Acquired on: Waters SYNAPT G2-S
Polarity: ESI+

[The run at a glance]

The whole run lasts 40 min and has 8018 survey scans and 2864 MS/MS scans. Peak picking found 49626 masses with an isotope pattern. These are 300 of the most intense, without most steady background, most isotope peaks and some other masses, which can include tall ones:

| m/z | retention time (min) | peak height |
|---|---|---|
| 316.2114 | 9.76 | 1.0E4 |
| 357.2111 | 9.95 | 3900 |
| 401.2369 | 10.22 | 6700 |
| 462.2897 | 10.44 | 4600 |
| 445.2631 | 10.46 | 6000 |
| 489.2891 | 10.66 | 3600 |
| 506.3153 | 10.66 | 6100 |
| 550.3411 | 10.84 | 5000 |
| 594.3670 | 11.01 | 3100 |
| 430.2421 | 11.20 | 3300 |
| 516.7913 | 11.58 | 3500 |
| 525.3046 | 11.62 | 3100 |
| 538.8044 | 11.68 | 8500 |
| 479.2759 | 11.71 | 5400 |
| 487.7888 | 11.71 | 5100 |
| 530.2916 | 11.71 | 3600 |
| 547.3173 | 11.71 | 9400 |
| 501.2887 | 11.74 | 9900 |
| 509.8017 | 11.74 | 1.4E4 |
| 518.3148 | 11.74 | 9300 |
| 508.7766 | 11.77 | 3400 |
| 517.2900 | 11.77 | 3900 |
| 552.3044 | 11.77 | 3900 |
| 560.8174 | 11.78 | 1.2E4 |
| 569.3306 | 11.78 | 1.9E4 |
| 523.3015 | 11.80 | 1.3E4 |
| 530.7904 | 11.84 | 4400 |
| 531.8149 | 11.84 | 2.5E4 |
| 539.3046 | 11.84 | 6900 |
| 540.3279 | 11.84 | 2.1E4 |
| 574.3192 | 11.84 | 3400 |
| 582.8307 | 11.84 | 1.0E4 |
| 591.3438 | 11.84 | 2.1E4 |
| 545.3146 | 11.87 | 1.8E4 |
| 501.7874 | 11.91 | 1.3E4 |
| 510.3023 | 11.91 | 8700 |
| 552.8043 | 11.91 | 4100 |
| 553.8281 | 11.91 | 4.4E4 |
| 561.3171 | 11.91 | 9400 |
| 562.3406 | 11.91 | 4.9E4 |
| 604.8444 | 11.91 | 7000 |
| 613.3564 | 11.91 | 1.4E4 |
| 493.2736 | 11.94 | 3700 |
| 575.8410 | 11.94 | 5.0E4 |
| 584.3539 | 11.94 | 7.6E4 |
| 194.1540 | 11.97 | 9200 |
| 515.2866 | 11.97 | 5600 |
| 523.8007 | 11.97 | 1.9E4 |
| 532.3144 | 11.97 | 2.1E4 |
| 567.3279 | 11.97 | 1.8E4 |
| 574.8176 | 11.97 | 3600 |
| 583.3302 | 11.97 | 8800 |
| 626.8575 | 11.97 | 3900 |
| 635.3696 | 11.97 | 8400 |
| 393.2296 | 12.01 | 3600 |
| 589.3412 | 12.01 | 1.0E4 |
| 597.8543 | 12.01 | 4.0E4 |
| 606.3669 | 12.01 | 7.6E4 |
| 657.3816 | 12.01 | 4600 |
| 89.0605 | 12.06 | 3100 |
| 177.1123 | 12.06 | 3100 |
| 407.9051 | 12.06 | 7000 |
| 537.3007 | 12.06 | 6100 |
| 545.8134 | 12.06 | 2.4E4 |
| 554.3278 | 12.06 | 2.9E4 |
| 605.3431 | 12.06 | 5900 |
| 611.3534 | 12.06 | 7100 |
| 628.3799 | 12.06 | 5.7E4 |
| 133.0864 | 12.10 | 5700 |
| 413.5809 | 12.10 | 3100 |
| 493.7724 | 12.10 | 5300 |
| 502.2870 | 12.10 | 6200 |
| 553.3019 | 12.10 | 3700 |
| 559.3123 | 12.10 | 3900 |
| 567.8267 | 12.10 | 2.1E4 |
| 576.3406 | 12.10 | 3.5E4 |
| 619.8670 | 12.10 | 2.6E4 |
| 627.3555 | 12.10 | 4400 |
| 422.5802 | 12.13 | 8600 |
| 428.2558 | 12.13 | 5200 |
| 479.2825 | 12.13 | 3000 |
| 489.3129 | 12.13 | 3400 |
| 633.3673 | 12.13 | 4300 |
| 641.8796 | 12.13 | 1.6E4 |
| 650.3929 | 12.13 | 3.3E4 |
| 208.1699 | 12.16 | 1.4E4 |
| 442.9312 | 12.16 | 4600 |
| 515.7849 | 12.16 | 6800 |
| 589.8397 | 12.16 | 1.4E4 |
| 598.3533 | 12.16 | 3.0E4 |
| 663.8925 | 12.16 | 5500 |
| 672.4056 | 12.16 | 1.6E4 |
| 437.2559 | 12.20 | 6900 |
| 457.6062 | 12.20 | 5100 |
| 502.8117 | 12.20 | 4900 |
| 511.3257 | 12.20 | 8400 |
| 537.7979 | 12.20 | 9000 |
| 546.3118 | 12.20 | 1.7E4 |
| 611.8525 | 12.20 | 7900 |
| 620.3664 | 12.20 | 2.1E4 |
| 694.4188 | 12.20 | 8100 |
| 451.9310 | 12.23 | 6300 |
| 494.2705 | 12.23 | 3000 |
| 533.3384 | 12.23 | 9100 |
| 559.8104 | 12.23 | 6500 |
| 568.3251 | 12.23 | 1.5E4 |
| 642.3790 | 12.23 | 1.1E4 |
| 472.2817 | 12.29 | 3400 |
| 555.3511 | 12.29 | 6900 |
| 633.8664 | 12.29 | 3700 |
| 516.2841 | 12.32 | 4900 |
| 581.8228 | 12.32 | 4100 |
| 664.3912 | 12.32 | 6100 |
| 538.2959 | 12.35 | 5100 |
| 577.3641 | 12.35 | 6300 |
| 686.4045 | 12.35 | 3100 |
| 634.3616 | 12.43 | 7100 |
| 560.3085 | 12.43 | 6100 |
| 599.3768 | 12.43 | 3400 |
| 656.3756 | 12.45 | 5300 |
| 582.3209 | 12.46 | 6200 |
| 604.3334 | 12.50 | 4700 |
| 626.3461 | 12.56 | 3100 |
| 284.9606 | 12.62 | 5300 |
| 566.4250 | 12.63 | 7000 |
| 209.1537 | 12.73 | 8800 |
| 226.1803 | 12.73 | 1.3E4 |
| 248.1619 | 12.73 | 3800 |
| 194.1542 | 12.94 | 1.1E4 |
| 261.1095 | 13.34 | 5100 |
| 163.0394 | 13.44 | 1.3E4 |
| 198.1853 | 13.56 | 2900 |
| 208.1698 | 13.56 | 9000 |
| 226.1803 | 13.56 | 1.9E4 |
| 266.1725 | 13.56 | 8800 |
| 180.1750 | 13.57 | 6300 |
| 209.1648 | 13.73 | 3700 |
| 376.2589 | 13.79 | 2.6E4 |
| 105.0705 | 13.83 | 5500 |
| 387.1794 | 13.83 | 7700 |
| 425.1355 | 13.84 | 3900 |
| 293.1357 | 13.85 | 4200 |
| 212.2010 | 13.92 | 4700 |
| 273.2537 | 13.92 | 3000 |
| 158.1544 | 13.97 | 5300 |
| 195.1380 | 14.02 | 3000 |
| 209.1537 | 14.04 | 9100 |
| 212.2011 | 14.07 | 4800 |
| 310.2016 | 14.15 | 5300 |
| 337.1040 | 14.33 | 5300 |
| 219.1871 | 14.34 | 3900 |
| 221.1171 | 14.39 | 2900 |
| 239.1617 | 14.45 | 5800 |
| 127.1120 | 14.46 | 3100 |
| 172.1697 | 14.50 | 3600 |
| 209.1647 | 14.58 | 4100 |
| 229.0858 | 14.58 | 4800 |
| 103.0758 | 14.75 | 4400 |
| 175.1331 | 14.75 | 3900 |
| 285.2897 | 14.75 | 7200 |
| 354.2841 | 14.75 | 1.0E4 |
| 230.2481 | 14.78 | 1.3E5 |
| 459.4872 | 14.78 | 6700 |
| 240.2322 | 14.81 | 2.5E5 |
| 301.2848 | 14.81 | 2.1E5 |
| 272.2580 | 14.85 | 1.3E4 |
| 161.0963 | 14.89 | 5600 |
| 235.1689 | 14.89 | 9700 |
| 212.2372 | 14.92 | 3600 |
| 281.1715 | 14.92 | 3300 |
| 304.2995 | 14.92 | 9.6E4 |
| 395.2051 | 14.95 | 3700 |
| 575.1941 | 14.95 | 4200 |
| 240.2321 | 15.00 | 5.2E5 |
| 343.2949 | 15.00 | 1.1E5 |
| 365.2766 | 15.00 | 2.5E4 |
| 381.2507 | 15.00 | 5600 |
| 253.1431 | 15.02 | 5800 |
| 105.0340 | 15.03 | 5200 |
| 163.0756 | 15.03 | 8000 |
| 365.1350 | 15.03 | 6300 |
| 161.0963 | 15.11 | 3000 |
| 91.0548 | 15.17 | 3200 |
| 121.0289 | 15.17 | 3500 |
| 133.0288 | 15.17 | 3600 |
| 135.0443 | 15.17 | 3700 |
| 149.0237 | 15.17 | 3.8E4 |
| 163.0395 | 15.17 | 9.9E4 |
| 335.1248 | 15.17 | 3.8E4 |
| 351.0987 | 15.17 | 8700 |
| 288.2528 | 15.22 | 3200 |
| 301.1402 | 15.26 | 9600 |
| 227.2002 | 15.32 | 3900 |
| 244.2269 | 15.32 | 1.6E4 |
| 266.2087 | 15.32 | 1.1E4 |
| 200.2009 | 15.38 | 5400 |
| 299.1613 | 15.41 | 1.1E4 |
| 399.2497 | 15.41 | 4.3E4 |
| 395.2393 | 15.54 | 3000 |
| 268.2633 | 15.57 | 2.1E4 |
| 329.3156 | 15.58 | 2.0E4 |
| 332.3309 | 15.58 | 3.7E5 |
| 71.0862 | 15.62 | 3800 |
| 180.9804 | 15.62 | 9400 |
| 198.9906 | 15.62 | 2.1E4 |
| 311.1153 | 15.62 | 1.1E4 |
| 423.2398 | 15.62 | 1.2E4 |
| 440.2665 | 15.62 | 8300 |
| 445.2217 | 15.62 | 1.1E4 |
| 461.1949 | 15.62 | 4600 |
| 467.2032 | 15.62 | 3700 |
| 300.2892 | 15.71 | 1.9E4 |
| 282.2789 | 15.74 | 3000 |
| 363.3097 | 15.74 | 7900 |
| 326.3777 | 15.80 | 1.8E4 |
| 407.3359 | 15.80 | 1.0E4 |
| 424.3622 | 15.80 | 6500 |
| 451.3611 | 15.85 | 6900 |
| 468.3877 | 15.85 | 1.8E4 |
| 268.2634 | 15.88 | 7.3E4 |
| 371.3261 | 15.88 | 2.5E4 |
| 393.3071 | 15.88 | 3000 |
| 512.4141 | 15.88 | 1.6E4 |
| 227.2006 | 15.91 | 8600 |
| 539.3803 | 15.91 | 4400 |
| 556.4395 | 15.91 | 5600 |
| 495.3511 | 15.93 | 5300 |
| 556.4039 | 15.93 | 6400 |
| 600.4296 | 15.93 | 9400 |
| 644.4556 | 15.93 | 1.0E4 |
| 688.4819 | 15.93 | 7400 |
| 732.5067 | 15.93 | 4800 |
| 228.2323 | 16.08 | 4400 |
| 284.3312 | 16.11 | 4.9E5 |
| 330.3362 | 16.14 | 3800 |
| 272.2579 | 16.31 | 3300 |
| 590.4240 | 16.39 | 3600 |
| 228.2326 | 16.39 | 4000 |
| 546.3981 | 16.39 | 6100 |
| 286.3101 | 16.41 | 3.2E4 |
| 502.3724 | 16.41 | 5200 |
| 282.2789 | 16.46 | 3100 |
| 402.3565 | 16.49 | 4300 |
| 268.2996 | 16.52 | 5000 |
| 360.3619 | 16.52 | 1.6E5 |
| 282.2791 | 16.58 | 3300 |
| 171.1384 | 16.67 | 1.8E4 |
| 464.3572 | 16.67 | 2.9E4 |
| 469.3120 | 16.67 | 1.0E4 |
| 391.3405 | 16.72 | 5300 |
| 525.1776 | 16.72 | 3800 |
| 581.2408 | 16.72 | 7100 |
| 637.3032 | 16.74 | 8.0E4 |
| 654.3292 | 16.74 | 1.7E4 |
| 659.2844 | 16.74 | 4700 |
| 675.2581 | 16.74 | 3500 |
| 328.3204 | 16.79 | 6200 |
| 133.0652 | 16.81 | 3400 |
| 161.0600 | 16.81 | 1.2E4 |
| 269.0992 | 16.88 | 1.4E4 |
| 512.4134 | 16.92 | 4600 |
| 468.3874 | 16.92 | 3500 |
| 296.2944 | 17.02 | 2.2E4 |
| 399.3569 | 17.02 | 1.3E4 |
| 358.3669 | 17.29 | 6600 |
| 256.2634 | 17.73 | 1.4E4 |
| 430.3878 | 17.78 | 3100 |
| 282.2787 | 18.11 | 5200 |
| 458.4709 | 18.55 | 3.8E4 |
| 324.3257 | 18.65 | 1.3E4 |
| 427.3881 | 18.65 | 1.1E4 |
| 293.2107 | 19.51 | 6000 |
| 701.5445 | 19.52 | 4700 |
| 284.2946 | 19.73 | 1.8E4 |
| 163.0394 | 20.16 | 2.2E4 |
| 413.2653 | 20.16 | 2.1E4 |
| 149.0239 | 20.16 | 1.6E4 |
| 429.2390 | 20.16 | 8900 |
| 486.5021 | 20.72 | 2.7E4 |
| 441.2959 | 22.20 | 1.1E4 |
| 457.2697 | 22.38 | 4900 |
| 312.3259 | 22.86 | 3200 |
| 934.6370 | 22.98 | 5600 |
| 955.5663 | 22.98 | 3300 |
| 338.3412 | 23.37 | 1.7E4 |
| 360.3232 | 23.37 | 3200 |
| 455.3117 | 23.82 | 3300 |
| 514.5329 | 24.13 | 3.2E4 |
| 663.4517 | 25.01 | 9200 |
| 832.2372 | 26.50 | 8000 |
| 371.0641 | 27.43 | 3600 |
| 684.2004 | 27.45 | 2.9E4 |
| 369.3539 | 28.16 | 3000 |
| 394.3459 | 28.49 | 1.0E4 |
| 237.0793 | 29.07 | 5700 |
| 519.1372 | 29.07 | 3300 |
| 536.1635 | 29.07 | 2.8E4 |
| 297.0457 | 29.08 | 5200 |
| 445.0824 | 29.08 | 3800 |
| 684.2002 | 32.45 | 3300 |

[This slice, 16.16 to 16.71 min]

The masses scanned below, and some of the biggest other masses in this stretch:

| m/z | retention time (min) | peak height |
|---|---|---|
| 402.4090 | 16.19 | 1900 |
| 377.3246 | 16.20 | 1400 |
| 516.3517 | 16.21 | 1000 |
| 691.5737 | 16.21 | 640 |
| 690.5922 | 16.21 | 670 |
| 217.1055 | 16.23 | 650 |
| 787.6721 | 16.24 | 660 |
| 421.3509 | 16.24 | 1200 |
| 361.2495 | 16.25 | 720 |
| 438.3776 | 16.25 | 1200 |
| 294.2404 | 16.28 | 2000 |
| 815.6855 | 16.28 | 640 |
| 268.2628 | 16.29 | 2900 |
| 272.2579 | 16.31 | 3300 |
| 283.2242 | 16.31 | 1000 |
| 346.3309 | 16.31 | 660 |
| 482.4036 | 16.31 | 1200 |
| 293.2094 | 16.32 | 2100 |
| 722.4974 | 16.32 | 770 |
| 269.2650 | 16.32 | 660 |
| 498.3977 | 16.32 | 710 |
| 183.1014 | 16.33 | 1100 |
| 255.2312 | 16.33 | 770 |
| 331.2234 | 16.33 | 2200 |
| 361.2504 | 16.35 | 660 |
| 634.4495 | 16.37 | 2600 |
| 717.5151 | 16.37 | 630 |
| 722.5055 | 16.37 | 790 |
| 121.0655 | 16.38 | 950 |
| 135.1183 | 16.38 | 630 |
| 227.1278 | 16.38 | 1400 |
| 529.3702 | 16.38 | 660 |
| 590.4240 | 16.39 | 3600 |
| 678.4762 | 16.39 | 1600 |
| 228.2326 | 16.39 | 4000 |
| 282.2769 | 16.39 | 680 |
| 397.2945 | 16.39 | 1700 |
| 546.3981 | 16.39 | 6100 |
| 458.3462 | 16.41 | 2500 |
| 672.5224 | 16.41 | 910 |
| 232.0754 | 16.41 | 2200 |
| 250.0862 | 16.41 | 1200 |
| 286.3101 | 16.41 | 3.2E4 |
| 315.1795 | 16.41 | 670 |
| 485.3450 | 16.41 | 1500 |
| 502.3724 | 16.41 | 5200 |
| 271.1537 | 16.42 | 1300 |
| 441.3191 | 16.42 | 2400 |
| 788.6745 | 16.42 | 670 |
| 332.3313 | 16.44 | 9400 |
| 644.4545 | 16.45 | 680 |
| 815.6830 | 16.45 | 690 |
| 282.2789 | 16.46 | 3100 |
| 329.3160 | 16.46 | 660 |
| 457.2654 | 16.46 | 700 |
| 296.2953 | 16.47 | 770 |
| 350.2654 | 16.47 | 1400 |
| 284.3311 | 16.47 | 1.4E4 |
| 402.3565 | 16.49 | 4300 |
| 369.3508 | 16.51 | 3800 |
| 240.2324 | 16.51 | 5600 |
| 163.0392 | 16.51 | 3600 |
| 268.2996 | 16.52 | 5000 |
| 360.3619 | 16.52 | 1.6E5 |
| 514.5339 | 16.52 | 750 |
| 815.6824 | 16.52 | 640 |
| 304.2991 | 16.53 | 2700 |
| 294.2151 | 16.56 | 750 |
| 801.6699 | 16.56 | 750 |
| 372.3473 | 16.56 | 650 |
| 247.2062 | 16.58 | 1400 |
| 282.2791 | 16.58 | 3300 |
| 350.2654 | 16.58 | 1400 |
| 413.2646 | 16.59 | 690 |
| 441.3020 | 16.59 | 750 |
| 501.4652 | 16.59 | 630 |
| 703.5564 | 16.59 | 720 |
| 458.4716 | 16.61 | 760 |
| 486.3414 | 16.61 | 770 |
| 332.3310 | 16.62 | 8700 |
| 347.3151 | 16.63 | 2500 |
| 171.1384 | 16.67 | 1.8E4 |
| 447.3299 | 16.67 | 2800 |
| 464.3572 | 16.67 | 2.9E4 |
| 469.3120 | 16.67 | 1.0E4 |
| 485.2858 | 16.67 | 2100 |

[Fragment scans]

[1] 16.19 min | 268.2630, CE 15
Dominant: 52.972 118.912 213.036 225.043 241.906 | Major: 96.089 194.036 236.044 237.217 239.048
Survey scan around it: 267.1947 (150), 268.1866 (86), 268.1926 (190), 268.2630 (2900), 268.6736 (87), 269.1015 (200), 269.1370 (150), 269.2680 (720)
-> No annotation.

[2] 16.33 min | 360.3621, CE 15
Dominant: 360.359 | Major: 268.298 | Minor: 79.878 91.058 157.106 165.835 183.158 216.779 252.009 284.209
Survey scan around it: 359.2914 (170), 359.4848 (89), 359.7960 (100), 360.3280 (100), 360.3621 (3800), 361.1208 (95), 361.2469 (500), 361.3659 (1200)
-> [M]+ of C25H46N; a weak lead is Cetalkonium, CCCCCCCCCCCCCCCC[N+](C)(C)Cc1ccccc1 or something close to it. Some main peaks are unassigned, so the spectrum may be mixed.

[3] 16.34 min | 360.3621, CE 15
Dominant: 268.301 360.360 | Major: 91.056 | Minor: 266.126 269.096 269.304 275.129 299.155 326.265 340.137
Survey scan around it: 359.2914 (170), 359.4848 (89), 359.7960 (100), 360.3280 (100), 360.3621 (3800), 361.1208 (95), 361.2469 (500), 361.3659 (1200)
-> [M]+ of C25H46N; a weak lead is Cetalkonium, CCCCCCCCCCCCCCCC[N+](C)(C)Cc1ccccc1 or something close to it.

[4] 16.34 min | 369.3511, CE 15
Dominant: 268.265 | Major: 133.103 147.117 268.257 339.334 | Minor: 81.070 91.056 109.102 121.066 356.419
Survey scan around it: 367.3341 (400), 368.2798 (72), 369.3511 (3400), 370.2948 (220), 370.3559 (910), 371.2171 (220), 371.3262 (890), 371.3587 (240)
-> Ion formula probably C27H45+. The call may need more than this one scan. Some main peaks are unassigned, so the spectrum may be mixed.

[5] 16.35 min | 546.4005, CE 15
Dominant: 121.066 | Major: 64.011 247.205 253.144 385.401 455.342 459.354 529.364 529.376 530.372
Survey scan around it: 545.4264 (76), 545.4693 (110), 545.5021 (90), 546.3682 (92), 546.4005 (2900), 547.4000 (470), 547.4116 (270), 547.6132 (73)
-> Neutral losses: NH3 to 529.376.

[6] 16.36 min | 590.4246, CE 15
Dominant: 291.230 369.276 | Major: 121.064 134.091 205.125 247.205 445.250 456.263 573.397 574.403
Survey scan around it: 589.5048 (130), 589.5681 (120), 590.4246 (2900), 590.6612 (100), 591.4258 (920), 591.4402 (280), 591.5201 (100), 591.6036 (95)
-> Ion formula probably C31H60NO9+. The call may need more than this one scan.

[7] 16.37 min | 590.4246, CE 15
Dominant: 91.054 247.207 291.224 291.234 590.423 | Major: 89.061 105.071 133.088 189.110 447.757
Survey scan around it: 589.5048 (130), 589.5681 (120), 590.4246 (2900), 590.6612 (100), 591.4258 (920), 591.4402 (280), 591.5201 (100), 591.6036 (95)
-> Ion formula probably C31H60NO9+. (p = 0.57).
Peak assignments: 91.054 C7H7+ | 105.071 C8H9+ | 189.110 C9H17O4+ | 247.207 C17H27O+ | 590.423 C31H60NO9+ precursor

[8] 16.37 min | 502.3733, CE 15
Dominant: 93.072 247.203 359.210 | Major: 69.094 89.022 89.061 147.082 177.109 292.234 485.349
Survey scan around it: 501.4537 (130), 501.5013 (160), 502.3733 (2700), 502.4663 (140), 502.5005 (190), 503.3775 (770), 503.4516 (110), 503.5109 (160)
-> Neutral losses: NH3 to 485.349. Low-mass fragments fit 89.061 C4H9O2+, 89.022 C3H5O3+. Commonly read as 89.061 (polyethylene glycol unit), though other structures fit.

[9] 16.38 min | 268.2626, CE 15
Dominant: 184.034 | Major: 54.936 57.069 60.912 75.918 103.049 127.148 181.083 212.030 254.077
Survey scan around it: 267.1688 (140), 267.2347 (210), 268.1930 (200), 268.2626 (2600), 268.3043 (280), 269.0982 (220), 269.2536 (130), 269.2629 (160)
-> Low-mass fragments fit 127.148 C9H19+, 57.069 C4H9+.

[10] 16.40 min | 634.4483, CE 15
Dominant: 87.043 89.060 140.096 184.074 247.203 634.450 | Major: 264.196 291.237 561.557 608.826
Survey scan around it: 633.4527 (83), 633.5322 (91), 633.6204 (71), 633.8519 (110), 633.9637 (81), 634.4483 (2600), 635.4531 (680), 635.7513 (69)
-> Low-mass fragments fit 89.060 C4H9O2+, 87.043 C4H7O2+. Commonly read as 89.060 (polyethylene glycol unit), though other structures fit.

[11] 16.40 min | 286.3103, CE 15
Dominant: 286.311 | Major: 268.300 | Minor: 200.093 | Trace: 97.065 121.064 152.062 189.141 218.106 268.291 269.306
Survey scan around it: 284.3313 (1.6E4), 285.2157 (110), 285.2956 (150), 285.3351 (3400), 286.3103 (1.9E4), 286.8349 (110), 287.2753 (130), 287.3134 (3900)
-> Ion formula probably C18H40NO+.

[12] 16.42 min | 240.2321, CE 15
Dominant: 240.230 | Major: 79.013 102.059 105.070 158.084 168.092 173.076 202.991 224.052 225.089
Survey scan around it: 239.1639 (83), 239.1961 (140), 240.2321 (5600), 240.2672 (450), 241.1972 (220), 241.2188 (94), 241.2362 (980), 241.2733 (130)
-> Unknown.

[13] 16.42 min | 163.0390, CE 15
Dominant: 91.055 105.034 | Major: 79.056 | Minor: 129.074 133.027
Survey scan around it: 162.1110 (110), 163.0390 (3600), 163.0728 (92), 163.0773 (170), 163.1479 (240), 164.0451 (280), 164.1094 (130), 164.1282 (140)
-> Ion formula probably C9H7O3+. (p = 0.73).
Peak assignments: 91.055 C7H7+ loss of C2O3 | 105.034 C7H5O+ loss of C2H2O2 | 133.027 C8H5O2+ loss of CH2O

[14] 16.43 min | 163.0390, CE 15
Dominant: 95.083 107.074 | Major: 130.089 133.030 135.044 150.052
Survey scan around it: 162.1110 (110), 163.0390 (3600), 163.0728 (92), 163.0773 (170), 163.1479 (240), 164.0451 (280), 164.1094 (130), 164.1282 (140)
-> Ion formula probably C9H7O3+. This scan alone may not settle the call. Some main peaks are unassigned, so the spectrum may be mixed.

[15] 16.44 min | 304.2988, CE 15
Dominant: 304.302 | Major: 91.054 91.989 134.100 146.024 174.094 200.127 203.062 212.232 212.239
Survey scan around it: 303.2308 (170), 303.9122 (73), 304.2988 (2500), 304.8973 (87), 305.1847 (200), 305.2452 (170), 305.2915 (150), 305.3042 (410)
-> Composition C21H38N+; not identified further. This scan alone may not settle the call. Some main peaks are unassigned, so the spectrum may be mixed.

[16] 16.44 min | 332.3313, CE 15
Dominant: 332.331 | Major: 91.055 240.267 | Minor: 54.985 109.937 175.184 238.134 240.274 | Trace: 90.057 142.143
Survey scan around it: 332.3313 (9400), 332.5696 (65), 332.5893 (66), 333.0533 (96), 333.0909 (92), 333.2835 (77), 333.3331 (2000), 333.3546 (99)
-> [M]+ of C23H42N; a weak lead is Benzyl-dimethyl-tetradecylammonium, CCCCCCCCCCCCCC[N+](C)(C)Cc1ccccc1 or something close to it.

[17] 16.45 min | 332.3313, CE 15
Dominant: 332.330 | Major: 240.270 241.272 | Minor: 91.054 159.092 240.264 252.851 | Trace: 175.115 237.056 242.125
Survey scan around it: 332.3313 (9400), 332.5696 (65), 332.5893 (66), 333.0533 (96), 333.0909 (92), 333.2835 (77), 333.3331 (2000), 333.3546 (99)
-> [M]+ of C23H42N; a weak lead is Benzyl-dimethyl-tetradecylammonium, CCCCCCCCCCCCCC[N+](C)(C)Cc1ccccc1 or something close to it.

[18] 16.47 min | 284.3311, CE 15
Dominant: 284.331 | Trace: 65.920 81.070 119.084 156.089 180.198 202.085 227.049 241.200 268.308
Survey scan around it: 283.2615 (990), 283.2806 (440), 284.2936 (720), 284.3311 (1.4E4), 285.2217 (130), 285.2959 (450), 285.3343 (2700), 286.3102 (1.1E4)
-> Low-mass fragments fit 81.070 C6H9+.

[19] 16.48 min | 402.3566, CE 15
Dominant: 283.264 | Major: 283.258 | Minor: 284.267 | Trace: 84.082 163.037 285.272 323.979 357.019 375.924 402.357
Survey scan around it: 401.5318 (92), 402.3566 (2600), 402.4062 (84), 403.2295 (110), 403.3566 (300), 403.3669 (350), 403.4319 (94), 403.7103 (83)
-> Ion formula probably C23H48NO4+. The call may need more than this one scan. (p = 0.60).
Chance of each structure for C23H48NO4 [M]+: 2-hexadecanoyloxyethyl-bis(2-hydroxyethyl)-methylazanium, CCCCCCCCCCCCCCCC(=O)OCC[N+](C)(CCO)CCO 0.37 | none of these 0.63
Peak assignments: 84.082 C5H10N+ | 283.264 C18H35O2+ loss of C5H13NO2 | 402.357 C23H48NO4+ precursor

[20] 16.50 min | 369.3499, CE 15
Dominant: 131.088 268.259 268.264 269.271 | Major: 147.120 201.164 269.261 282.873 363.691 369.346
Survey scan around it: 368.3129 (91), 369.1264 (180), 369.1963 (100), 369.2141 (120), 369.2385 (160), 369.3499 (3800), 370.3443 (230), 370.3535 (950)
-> Ion formula probably C27H45+. The call may need more than this one scan. Some main peaks are unassigned, so the spectrum may be mixed.

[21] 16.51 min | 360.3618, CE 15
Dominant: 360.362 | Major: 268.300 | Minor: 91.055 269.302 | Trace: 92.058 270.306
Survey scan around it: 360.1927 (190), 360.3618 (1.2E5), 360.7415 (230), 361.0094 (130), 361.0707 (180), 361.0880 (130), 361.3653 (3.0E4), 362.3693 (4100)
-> [M]+ of C25H46N: Cetalkonium, CCCCCCCCCCCCCCCC[N+](C)(C)Cc1ccccc1, or an isomer much like it. (p = 0.97). Class: Benzene and substituted derivatives.
Peak assignments: 91.055 C7H7+ | 268.300 C18H38N+ loss of C7H8 | 360.362 C25H46N+ precursor

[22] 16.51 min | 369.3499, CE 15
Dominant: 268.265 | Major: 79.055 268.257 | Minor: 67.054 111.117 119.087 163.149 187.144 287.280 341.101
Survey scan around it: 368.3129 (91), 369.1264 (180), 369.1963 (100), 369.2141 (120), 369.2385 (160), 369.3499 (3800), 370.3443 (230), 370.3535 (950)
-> Low-mass fragments fit 163.149 C12H19+, 111.117 C8H15+, 79.055 C6H7+.

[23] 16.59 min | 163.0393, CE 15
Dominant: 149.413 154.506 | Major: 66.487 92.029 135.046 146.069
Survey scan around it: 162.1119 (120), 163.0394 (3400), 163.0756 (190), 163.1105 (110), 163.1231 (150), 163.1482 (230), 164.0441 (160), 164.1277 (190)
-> Composition C9H7O3+; not identified further. This scan alone may not settle the call. Some main peaks are unassigned, so the spectrum may be mixed.

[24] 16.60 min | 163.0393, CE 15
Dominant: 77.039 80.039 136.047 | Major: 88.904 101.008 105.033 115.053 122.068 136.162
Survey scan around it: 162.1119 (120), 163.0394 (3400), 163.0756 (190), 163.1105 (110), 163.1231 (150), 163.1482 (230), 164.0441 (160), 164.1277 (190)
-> Composition C9H7O3+; not identified further. This scan alone may not settle the call. Some main peaks are unassigned, so the spectrum may be mixed.

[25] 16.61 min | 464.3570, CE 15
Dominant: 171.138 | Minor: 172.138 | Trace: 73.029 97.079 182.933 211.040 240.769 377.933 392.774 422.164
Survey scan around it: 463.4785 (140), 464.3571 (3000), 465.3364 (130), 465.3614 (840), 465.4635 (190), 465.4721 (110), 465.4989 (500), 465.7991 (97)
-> [M+NH4]+ of C24H46O7; probably Tetraethylene glycol di(2-ethylhexanoate), CCCCC(CC)C(=O)OCCOCCOCCOCCOC(=O)C(CC)CCCC or a near isomer. (p = 0.74).
Chance of each structure for C24H46O7 [M+NH4]+: Tetraethylene glycol di(2-ethylhexanoate), CCCCC(CC)C(=O)OCCOCCOCCOCCOC(=O)C(CC)CCCC 0.43 | CCCCCCCC(=O)OCCOCCOCCOCCOC(=O)C(CC)CCCC 0.03 | none of these 0.54
Peak assignments: 171.138 C10H19O2+

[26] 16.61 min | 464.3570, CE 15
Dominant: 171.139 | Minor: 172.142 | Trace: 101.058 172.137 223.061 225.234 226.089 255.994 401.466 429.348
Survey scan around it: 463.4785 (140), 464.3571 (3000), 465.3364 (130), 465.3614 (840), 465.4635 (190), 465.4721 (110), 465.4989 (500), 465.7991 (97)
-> [M+NH4]+ of C24H46O7; probably Tetraethylene glycol di(2-ethylhexanoate), CCCCC(CC)C(=O)OCCOCCOCCOCCOC(=O)C(CC)CCCC or a near isomer. (p = 0.74).
Chance of each structure for C24H46O7 [M+NH4]+: Tetraethylene glycol di(2-ethylhexanoate), CCCCC(CC)C(=O)OCCOCCOCCOCCOC(=O)C(CC)CCCC 0.43 | CCCCCCCC(=O)OCCOCCOCCOCCOC(=O)C(CC)CCCC 0.05 | CC(C)CCCCC(=O)OCCOCCOCCOCCOC(=O)CCCCC(C)C 0.04 | 2-[2-[2-(2-octanoyloxyethoxy)ethoxy]ethoxy]ethyl octanoate, CCCCCCCC(=O)OCCOCCOCCOCCOC(=O)CCCCCCC 0.04 | none of these 0.44
Peak assignments: 171.139 C10H19O2+

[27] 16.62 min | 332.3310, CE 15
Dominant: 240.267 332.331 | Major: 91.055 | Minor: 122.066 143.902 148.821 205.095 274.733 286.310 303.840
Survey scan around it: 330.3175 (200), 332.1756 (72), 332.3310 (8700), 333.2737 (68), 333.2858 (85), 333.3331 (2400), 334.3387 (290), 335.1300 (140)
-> [M]+ of C23H42N; a weak lead is Benzyl-dimethyl-tetradecylammonium, CCCCCCCCCCCCCC[N+](C)(C)Cc1ccccc1 or something close to it. (p = 0.56). Class: Benzene and substituted derivatives.
Peak assignments: 91.055 C7H7+ | 240.267 C16H34N+ loss of C7H8 | 332.331 C23H42N+ precursor

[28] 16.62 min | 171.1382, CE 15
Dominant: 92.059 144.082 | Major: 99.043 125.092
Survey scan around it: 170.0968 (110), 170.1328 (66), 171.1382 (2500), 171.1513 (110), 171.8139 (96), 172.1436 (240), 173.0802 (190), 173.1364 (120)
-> Elutes with scan 25, which has this ion among its fragments, so it may be a piece broken off in the ion source. Going by this scan only: Ion formula probably C10H19O2+. Possibly formed in the source. Some main peaks are unassigned, so the spectrum may be mixed.

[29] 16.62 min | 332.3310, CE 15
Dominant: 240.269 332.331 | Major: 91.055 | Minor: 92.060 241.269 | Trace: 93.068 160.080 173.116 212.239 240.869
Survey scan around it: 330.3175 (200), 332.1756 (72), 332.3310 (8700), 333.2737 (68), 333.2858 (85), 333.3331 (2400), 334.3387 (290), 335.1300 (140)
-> [M]+ of C23H42N; a weak lead is Benzyl-dimethyl-tetradecylammonium, CCCCCCCCCCCCCC[N+](C)(C)Cc1ccccc1 or something close to it. (p = 0.52). Class: Benzene and substituted derivatives. This scan alone may not settle the call.
Peak assignments: 91.055 C7H7+ | 93.068 C7H9+ | 240.269 C16H34N+ loss of C7H8 | 332.331 C23H42N+ precursor

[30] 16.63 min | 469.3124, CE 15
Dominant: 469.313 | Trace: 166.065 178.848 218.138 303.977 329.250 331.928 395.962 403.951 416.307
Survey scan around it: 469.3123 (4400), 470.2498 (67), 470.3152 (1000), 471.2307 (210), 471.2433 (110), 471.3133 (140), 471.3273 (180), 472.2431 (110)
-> Comes out with scan 25, and the two masses fit one molecule, C24H46O7, as [M+NH4]+ there and [M+Na]+ here. That would make the ion C24H46NaO7+.

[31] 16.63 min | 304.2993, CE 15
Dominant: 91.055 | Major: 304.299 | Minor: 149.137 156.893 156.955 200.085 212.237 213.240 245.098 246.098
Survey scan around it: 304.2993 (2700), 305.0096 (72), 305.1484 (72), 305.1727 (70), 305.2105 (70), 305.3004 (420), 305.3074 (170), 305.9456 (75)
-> Ion formula probably C21H38N+. Some main peaks are unassigned, so the spectrum may be mixed.

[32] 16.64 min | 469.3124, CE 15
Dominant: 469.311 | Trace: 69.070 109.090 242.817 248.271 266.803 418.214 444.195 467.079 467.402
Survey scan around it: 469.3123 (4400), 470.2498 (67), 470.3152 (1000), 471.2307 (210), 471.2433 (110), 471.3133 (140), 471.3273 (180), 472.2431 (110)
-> Elutes with scan 25, and the two masses fit one molecule, C24H46O7, as [M+NH4]+ there and [M+Na]+ here. That would make the ion C24H46NaO7+.

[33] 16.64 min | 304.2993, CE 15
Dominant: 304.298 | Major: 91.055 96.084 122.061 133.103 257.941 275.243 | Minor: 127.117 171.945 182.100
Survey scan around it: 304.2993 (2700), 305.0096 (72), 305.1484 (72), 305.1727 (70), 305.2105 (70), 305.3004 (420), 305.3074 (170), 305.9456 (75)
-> Ion formula probably C21H38N+. This scan alone may not settle the call. Some main peaks are unassigned, so the spectrum may be mixed.

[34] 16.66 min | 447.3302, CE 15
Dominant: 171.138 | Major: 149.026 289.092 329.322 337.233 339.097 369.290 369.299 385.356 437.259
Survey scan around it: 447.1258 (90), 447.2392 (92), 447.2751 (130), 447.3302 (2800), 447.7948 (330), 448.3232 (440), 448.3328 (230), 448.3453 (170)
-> Ion formula probably C24H47O7+. Another ion of the same compound would help confirm this. Some main peaks are unassigned, so the spectrum may be mixed.

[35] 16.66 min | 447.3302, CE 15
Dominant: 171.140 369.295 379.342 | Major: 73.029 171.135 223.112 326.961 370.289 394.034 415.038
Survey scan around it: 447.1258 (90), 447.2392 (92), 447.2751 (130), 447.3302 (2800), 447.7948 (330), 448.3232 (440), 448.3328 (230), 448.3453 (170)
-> Ion formula probably C24H47O7+. Another ion of the same compound would help confirm this. Some main peaks are unassigned, so the spectrum may be mixed.

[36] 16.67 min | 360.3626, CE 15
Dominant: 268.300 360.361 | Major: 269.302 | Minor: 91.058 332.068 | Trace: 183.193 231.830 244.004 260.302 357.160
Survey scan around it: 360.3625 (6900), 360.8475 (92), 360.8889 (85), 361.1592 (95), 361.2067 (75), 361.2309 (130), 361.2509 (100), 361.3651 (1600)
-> [M]+ of C25H46N; a weak lead is Cetalkonium, CCCCCCCCCCCCCCCC[N+](C)(C)Cc1ccccc1 or something close to it.

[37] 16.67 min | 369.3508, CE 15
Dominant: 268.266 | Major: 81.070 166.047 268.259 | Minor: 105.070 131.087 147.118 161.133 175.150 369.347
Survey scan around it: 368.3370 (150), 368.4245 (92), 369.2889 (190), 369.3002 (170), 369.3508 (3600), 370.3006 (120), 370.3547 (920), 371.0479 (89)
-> Low-mass fragments fit 81.070 C6H9+.

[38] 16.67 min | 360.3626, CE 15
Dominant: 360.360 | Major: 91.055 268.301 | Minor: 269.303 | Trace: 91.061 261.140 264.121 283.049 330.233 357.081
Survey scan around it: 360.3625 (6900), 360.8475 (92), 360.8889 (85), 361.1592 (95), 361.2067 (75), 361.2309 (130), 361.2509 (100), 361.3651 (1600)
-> [M]+ of C25H46N; a weak lead is Cetalkonium, CCCCCCCCCCCCCCCC[N+](C)(C)Cc1ccccc1 or something close to it.

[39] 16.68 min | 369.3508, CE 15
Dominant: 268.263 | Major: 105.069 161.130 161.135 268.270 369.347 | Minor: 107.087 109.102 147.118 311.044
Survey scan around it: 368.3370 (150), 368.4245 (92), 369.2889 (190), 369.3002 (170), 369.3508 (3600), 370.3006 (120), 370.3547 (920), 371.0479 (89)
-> Ion formula probably C27H45+. The call may need more than this one scan. Some main peaks are unassigned, so the spectrum may be mixed.

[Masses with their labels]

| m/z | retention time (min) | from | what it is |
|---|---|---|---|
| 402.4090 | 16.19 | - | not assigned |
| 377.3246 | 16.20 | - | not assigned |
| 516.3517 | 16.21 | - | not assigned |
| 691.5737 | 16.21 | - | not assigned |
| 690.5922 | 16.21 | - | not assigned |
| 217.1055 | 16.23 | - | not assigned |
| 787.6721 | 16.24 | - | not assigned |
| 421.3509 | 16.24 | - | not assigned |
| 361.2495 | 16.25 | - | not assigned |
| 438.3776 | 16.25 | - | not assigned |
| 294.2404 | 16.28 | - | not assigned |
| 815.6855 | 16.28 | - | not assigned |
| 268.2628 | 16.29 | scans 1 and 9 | not assigned |
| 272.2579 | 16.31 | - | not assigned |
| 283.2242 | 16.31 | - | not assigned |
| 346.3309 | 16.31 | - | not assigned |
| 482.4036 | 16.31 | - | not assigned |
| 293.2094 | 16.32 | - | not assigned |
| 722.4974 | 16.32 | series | likely a PEG-type polymer or detergent, one of a series with steps of C2H4O |
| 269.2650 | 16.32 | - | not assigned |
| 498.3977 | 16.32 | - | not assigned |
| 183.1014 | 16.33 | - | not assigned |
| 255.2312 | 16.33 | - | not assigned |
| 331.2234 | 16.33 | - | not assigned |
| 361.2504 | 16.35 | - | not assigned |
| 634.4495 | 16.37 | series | likely a PEG-type polymer or detergent, one of a series with steps of C2H4O |
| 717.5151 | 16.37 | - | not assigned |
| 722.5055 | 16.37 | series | likely a PEG-type polymer or detergent, one of a series with steps of C2H4O |
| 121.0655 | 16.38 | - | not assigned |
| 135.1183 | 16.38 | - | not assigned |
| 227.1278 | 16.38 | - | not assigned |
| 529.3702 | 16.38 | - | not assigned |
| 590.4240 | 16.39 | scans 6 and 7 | tentatively C31H60NO9+, in a PEG-type series, so probably a contaminant |
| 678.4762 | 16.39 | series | likely a PEG-type polymer or detergent, one of a series with steps of C2H4O |
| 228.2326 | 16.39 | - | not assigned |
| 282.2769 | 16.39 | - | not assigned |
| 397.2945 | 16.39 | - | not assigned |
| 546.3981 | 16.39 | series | likely a PEG-type polymer or detergent, one of a series with steps of C2H4O |
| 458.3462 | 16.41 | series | likely a PEG-type polymer or detergent, one of a series with steps of C2H4O |
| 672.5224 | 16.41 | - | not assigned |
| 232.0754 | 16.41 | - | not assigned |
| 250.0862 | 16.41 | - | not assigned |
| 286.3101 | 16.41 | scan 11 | tentatively C18H40NO+ |
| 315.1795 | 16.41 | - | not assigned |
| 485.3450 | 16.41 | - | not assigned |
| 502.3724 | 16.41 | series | likely a PEG-type polymer or detergent, one of a series with steps of C2H4O |
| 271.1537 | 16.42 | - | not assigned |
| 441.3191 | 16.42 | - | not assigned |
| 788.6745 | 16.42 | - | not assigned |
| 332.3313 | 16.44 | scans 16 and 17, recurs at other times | tentatively Benzyl-dimethyl-tetradecylammonium or an isomer, C23H42N [M]+, usually a lab contaminant (perhaps background, or a peak's tail) |
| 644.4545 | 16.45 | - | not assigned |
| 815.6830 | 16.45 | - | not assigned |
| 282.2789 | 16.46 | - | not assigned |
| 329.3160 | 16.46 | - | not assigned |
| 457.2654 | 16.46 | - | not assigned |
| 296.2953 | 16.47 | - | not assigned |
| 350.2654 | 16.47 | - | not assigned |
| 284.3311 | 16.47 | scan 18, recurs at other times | not assigned (perhaps background, or a peak's tail) |
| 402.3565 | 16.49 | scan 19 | tentatively C23H48NO4+ |
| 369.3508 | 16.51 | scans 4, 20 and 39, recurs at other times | tentatively C27H45+ (the spectrum may be mixed) (perhaps background, or a peak's tail) |
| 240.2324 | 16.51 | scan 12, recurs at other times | not assigned (perhaps background, or a peak's tail) |
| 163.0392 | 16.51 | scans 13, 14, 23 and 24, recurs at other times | tentatively C9H7O3+ (perhaps background, or a peak's tail) |
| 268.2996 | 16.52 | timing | probably an in-source fragment of the molecule that gives 360.3619 (Cetalkonium or an isomer), usually a lab contaminant |
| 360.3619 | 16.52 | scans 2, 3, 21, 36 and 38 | Cetalkonium or an isomer, C25H46N [M]+, usually a lab contaminant |
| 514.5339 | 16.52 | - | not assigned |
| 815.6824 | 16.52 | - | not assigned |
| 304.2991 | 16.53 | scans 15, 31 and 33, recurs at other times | probably C21H38N+ (the spectrum may be mixed) (perhaps background, or a peak's tail) |
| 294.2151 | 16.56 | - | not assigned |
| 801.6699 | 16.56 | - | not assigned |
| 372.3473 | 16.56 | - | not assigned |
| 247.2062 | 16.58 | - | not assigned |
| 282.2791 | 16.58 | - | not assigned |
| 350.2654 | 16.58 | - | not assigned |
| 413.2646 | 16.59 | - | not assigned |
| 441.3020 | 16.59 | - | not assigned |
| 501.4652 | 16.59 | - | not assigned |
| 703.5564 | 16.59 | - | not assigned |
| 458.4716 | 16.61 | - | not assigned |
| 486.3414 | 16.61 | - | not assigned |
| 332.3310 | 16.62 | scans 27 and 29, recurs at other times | tentatively Benzyl-dimethyl-tetradecylammonium or an isomer, C23H42N [M]+, usually a lab contaminant (perhaps background, or a peak's tail) |
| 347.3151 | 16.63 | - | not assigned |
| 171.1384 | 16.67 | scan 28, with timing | C10H19O2+, probably an in-source fragment of the molecule that gives 464.3572 (likely Tetraethylene glycol di(2-ethylhexanoate) or an isomer), usually a lab contaminant |
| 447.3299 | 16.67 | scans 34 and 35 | tentatively C24H47O7+ (the spectrum may be mixed) |
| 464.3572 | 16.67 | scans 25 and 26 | likely Tetraethylene glycol di(2-ethylhexanoate) or an isomer, C24H46O7 [M+NH4]+, usually a lab contaminant |
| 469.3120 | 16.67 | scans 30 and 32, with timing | probably [M+Na]+ of the molecule that gives 464.3572 (likely Tetraethylene glycol di(2-ethylhexanoate) or an isomer), usually a lab contaminant |
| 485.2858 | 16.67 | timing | probably [M+K]+ of the molecule that gives 464.3572 (likely Tetraethylene glycol di(2-ethylhexanoate) or an isomer), usually a lab contaminant |

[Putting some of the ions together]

- At 16.52 min, 2 masses probably come from one molecule, Cetalkonium or an isomer (C25H46N), usually a lab contaminant: 360.3619 [M]+ and 268.2996 fragment.
- At 16.67 min, 4 masses probably come from one molecule, likely Tetraethylene glycol di(2-ethylhexanoate) or an isomer (C24H46O7), usually a lab contaminant: 464.3572 [M+NH4]+, 469.3120 [M+Na]+, 485.2858 [M+K]+ and 171.1384 fragment.